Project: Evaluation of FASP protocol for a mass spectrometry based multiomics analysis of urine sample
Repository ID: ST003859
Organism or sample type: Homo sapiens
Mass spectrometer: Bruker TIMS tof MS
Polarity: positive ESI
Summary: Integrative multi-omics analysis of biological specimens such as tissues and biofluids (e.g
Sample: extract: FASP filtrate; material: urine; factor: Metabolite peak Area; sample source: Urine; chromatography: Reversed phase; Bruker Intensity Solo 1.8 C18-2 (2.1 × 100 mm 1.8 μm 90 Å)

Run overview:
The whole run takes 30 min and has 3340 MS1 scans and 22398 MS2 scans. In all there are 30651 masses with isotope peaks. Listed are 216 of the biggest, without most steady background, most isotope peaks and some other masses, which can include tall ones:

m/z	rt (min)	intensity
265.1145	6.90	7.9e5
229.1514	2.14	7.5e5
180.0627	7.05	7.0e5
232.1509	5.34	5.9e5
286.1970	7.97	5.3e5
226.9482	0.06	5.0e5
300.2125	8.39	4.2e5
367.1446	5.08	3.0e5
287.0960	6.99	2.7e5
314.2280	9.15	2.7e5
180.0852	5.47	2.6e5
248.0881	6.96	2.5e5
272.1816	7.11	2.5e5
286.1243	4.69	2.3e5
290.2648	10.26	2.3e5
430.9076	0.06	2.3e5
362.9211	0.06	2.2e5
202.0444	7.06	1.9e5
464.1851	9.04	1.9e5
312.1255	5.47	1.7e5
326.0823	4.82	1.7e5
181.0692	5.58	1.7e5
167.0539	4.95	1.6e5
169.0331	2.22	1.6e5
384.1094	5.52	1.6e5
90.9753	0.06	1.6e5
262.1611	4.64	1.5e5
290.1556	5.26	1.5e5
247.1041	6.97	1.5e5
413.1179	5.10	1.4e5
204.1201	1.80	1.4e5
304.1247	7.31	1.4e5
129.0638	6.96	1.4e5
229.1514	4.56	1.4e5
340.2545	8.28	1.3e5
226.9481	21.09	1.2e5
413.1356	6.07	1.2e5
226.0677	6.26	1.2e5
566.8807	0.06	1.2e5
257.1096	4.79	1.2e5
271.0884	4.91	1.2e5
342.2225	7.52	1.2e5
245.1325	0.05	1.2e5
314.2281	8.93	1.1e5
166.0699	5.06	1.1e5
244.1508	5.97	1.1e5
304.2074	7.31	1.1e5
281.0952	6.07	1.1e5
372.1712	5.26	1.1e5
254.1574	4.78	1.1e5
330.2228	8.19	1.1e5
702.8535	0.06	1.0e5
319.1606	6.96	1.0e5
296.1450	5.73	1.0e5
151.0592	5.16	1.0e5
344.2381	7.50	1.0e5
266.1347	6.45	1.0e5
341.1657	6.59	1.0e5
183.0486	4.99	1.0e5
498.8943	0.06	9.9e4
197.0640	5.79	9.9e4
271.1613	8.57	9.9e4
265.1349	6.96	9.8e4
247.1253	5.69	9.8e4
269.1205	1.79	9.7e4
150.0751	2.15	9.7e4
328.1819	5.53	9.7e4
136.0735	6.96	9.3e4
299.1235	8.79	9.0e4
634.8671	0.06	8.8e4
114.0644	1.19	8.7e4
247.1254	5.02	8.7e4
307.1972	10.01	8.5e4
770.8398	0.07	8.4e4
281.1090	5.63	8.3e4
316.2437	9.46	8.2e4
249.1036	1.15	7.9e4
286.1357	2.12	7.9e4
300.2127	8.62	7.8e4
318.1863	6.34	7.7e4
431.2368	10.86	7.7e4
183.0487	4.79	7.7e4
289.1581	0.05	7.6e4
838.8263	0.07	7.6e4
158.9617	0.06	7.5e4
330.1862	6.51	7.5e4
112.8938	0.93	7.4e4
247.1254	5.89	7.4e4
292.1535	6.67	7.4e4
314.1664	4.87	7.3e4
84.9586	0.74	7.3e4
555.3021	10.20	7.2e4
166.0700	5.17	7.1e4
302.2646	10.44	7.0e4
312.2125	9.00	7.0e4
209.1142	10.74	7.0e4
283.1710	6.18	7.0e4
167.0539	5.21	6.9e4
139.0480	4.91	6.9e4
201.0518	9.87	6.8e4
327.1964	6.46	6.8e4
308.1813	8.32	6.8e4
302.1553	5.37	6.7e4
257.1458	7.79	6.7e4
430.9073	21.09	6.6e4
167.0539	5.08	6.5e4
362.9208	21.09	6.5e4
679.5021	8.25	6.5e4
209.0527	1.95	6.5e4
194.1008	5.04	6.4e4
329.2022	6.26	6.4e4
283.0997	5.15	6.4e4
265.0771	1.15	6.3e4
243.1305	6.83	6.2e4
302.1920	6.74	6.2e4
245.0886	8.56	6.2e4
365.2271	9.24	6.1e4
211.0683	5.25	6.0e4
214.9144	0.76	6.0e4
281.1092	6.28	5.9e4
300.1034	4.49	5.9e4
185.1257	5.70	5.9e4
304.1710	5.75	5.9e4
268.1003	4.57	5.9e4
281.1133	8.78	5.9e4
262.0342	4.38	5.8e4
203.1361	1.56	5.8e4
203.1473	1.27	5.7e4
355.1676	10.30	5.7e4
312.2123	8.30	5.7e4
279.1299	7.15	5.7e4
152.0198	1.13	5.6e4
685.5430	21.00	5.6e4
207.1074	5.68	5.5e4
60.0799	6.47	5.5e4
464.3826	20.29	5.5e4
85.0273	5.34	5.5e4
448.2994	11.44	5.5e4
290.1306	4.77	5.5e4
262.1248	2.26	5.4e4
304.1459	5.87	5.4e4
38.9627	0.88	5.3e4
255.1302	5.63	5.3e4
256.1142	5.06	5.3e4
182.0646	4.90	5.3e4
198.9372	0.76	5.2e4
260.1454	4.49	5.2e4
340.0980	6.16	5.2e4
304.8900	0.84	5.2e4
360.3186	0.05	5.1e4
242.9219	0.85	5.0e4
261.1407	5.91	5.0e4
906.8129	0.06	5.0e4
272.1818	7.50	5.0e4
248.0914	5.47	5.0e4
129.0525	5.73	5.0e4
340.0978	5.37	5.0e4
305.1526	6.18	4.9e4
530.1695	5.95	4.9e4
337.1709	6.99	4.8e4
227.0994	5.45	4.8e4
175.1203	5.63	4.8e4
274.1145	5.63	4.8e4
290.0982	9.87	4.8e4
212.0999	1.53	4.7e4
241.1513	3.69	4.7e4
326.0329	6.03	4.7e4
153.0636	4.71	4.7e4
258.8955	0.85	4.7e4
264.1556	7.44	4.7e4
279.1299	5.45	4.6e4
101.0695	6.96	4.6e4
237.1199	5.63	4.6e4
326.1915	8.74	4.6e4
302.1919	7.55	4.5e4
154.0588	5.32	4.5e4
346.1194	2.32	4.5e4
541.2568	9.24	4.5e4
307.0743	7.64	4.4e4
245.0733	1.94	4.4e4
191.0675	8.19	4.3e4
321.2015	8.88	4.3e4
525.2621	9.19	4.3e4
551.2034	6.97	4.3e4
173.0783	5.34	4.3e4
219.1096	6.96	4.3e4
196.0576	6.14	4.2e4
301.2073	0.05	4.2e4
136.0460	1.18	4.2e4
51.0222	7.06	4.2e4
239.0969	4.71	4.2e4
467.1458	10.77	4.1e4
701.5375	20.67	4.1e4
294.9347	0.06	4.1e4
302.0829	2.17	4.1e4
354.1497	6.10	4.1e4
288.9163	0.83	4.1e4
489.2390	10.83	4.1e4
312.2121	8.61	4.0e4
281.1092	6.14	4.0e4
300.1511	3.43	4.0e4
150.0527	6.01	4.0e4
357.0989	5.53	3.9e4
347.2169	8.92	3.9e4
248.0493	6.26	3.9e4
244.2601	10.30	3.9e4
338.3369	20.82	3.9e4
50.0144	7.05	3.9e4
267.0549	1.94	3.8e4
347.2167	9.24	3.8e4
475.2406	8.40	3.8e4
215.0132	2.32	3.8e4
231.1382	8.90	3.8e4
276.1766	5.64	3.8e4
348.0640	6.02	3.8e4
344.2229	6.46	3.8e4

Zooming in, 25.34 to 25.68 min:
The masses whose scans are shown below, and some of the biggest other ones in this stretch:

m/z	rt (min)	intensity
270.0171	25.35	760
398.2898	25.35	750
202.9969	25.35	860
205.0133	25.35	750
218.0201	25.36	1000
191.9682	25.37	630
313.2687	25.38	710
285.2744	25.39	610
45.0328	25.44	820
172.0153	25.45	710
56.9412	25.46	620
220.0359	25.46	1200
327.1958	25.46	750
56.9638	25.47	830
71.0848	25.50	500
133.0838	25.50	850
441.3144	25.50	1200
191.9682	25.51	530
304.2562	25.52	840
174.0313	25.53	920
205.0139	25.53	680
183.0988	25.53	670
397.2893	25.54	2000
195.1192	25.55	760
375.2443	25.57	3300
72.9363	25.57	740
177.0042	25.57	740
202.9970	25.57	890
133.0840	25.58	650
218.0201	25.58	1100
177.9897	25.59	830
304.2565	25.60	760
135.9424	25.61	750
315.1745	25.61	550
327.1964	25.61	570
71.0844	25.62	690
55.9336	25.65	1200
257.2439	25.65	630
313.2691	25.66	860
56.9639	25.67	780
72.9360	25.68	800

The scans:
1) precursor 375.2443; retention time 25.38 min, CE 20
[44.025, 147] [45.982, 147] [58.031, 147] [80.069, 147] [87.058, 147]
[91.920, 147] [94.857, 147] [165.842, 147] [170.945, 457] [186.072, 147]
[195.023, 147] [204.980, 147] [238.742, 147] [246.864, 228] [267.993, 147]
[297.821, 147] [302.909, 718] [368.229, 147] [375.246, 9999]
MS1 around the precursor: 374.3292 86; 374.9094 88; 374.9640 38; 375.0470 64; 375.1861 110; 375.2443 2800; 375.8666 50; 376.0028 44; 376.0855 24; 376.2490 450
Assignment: Ion formula probably C21H36NaO4+. Another ion of the same compound would help confirm this.

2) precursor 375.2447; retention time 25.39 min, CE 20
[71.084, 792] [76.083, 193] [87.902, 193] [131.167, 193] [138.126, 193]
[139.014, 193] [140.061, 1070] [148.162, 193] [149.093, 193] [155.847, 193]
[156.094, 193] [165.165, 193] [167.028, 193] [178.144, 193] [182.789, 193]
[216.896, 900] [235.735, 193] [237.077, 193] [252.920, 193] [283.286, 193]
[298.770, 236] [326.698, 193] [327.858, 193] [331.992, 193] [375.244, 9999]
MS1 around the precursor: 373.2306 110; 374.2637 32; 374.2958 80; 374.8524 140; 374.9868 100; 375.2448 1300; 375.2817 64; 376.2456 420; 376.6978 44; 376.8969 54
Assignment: Ion formula probably C21H36NaO4+. Another ion of the same compound would help confirm this.

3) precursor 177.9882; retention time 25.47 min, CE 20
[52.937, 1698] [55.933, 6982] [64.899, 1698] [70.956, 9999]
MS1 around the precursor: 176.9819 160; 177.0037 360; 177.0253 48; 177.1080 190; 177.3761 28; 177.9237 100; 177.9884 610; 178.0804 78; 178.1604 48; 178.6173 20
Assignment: Reads as inorganic or metal-containing ion.

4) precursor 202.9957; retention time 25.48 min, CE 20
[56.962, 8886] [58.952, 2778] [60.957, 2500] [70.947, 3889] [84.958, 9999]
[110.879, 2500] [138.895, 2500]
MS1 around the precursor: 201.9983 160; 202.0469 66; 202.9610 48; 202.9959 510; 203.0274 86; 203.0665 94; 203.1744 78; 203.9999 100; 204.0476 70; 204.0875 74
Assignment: Reads as inorganic or metal-containing ion.

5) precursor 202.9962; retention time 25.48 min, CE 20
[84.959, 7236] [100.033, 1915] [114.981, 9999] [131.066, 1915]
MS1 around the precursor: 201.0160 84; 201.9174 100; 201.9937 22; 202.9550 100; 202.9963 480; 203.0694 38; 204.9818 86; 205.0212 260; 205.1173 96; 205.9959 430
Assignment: Reads as inorganic or metal-containing ion.

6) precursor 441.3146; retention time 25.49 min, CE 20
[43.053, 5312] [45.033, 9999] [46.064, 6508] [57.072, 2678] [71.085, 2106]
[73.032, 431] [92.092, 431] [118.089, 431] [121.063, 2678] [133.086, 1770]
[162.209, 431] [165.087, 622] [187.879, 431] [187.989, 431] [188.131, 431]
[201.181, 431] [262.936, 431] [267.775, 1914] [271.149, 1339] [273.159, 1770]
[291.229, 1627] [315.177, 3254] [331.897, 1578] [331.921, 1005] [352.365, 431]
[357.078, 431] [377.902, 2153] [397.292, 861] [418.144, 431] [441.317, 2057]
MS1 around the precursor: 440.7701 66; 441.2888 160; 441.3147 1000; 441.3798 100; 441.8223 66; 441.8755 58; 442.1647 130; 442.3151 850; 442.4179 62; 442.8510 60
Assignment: Low-mass fragments fit 71.085 C5H11+, 46.064 C2H8N+, 45.033 C2H5O+, 43.053 C3H7+. No confident formula. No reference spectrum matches.

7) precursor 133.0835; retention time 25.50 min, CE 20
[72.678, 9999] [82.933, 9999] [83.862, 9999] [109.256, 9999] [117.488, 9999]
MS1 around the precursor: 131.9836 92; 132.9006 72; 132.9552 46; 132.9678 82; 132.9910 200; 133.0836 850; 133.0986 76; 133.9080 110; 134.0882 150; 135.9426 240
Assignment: Ion formula probably C6H13O3+. A better scan would help confirm this. Some main peaks are unassigned, so the spectrum may be mixed.

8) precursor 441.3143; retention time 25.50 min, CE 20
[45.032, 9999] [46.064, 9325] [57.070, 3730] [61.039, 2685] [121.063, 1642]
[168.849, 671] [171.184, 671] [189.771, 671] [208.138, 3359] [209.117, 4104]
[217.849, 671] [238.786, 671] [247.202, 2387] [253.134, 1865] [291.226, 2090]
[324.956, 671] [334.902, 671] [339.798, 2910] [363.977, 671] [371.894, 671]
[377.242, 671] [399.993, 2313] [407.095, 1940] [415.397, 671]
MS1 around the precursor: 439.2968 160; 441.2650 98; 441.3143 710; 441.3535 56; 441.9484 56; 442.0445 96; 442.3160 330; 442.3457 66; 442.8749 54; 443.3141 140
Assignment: Ion formula probably C25H45O6+. A better scan would help confirm this. Some main peaks are unassigned, so the spectrum may be mixed.

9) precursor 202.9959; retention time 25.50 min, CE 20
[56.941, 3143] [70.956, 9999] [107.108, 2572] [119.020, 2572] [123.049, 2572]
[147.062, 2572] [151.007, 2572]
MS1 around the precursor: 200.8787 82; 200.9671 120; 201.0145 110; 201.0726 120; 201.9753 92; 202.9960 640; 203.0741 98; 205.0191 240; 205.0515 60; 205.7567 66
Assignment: Reads as inorganic or metal-containing ion. A better scan would help confirm this.

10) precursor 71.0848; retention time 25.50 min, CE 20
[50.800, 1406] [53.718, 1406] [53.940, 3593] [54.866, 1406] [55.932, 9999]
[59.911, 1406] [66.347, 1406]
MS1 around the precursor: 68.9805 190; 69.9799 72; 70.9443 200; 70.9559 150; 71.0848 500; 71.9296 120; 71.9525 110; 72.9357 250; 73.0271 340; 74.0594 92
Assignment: Ion formula probably C5H11+. Some main peaks are unassigned, so the spectrum may be mixed.

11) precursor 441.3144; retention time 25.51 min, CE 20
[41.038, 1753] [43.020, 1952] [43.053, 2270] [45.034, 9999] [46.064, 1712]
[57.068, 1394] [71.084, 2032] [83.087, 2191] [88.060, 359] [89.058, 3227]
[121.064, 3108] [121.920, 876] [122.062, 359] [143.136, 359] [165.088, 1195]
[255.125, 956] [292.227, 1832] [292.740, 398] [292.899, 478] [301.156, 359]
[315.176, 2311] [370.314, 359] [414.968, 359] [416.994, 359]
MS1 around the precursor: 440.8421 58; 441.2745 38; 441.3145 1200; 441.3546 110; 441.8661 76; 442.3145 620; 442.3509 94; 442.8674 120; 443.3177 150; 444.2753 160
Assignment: Ion formula probably C25H45O6+. A better scan would help confirm this.
Fragment ions:
  315.176 C16H27O6+
  121.064 C8H9O+
  83.087 C6H11+
  71.084 C5H11+
  57.068 C4H9+
  45.034 C2H5O+
  43.053 C3H7+
  43.020 C2H3O+
  41.038 C3H5+
Ranked candidates for C25H44O6 [M+H]+:
  0.29 CCCCCCCCCc1ccc(OCCOCCOCCOCCOCCO)cc1
  0.04 CCCCCCCCCc1ccccc1OCCOCCOCCOCCOCCO
  0.67 something else

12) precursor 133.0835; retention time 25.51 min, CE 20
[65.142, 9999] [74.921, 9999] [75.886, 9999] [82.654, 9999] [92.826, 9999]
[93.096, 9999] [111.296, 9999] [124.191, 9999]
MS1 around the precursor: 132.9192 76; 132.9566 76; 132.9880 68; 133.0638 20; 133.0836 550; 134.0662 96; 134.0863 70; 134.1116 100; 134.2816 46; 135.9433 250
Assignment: Ion formula probably C6H13O3+. A better scan would help confirm this. Some main peaks are unassigned, so the spectrum may be mixed.

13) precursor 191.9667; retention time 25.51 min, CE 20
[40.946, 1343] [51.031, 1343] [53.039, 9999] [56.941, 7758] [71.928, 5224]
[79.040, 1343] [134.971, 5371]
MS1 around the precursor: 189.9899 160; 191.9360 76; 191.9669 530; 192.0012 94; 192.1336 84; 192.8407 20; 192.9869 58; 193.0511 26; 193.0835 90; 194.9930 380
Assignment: Reads as inorganic or metal-containing ion.

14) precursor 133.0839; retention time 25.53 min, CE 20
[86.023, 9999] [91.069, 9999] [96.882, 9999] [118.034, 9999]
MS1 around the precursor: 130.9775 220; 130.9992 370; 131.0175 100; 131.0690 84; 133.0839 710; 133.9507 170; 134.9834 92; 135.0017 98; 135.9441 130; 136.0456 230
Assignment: Ion formula probably C6H13O3+. A better scan would help confirm this. Some main peaks are unassigned, so the spectrum may be mixed.

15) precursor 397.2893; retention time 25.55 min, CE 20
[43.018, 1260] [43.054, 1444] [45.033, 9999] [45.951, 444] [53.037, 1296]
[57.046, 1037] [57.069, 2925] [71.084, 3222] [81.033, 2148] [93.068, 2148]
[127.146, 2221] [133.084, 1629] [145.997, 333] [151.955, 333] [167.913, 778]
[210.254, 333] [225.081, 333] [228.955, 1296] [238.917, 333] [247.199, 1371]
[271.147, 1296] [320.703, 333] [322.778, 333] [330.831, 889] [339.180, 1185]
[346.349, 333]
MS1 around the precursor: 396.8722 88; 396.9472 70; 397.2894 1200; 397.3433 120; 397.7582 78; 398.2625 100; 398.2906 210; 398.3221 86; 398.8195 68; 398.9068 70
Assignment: Low-mass fragments fit 127.146 C9H19+, 71.084 C5H11+, 57.069 C4H9+, 57.046 C2H5N2+, 45.033 C2H5O+, 43.054 C3H7+, 43.018 C2H3O+. Formula candidates: C19H37N6O3+ 0.12. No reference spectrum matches.

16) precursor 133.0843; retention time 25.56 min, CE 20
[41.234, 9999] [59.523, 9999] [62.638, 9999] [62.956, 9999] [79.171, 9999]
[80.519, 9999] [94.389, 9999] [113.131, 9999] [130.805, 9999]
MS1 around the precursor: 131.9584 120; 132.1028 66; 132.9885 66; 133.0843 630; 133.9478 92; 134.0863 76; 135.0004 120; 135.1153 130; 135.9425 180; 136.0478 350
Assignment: Ion formula probably C6H13O3+. A better scan would help confirm this. Some main peaks are unassigned, so the spectrum may be mixed.

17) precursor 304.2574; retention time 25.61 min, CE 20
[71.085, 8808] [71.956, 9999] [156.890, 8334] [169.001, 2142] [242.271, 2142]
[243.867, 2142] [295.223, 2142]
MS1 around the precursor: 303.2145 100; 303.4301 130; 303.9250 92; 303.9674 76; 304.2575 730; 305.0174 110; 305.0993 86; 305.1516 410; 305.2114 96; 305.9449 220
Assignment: Ion formula probably C18H35NNaO+. Another ion of the same compound would help confirm this. Some main peaks are unassigned, so the spectrum may be mixed.

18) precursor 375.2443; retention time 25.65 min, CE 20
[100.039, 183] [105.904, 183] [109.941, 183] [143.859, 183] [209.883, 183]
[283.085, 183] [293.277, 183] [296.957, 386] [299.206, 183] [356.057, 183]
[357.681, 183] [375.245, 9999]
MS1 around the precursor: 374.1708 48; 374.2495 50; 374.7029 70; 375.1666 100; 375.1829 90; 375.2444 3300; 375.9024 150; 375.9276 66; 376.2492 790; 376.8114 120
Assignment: Ion formula probably C21H36NaO4+. Another ion of the same compound would help confirm this.

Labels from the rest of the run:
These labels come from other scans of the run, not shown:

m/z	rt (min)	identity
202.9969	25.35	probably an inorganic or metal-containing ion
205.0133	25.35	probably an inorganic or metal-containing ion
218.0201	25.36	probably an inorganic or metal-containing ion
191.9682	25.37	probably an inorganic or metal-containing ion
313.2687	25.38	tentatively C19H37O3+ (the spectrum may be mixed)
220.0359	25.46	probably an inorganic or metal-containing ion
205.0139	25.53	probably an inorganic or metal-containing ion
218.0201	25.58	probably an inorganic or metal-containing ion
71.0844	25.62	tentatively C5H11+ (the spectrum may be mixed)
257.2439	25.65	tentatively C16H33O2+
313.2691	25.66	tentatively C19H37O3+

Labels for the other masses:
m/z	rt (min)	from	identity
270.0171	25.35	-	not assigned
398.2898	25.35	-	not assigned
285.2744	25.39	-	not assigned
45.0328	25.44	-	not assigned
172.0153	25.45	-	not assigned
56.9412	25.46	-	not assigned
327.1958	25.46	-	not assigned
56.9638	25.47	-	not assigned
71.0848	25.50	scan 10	tentatively C5H11+ (the spectrum may be mixed)
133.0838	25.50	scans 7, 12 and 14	tentatively C6H13O3+ (the spectrum may be mixed)
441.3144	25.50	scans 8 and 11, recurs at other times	tentatively C25H45O6+ (the spectrum may be mixed) (perhaps background, or a peak's tail)
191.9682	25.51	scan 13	probably an inorganic or metal-containing ion
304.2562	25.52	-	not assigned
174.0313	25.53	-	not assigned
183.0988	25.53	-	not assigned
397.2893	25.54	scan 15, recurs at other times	not assigned (perhaps background, or a peak's tail)
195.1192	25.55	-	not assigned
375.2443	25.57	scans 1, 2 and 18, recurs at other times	tentatively C21H36NaO4+ (perhaps background, or a peak's tail)
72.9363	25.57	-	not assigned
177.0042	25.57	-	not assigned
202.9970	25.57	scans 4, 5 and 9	probably an inorganic or metal-containing ion
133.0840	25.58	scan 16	tentatively C6H13O3+ (the spectrum may be mixed)
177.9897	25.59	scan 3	probably an inorganic or metal-containing ion
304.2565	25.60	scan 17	tentatively C18H35NNaO+ (the spectrum may be mixed)
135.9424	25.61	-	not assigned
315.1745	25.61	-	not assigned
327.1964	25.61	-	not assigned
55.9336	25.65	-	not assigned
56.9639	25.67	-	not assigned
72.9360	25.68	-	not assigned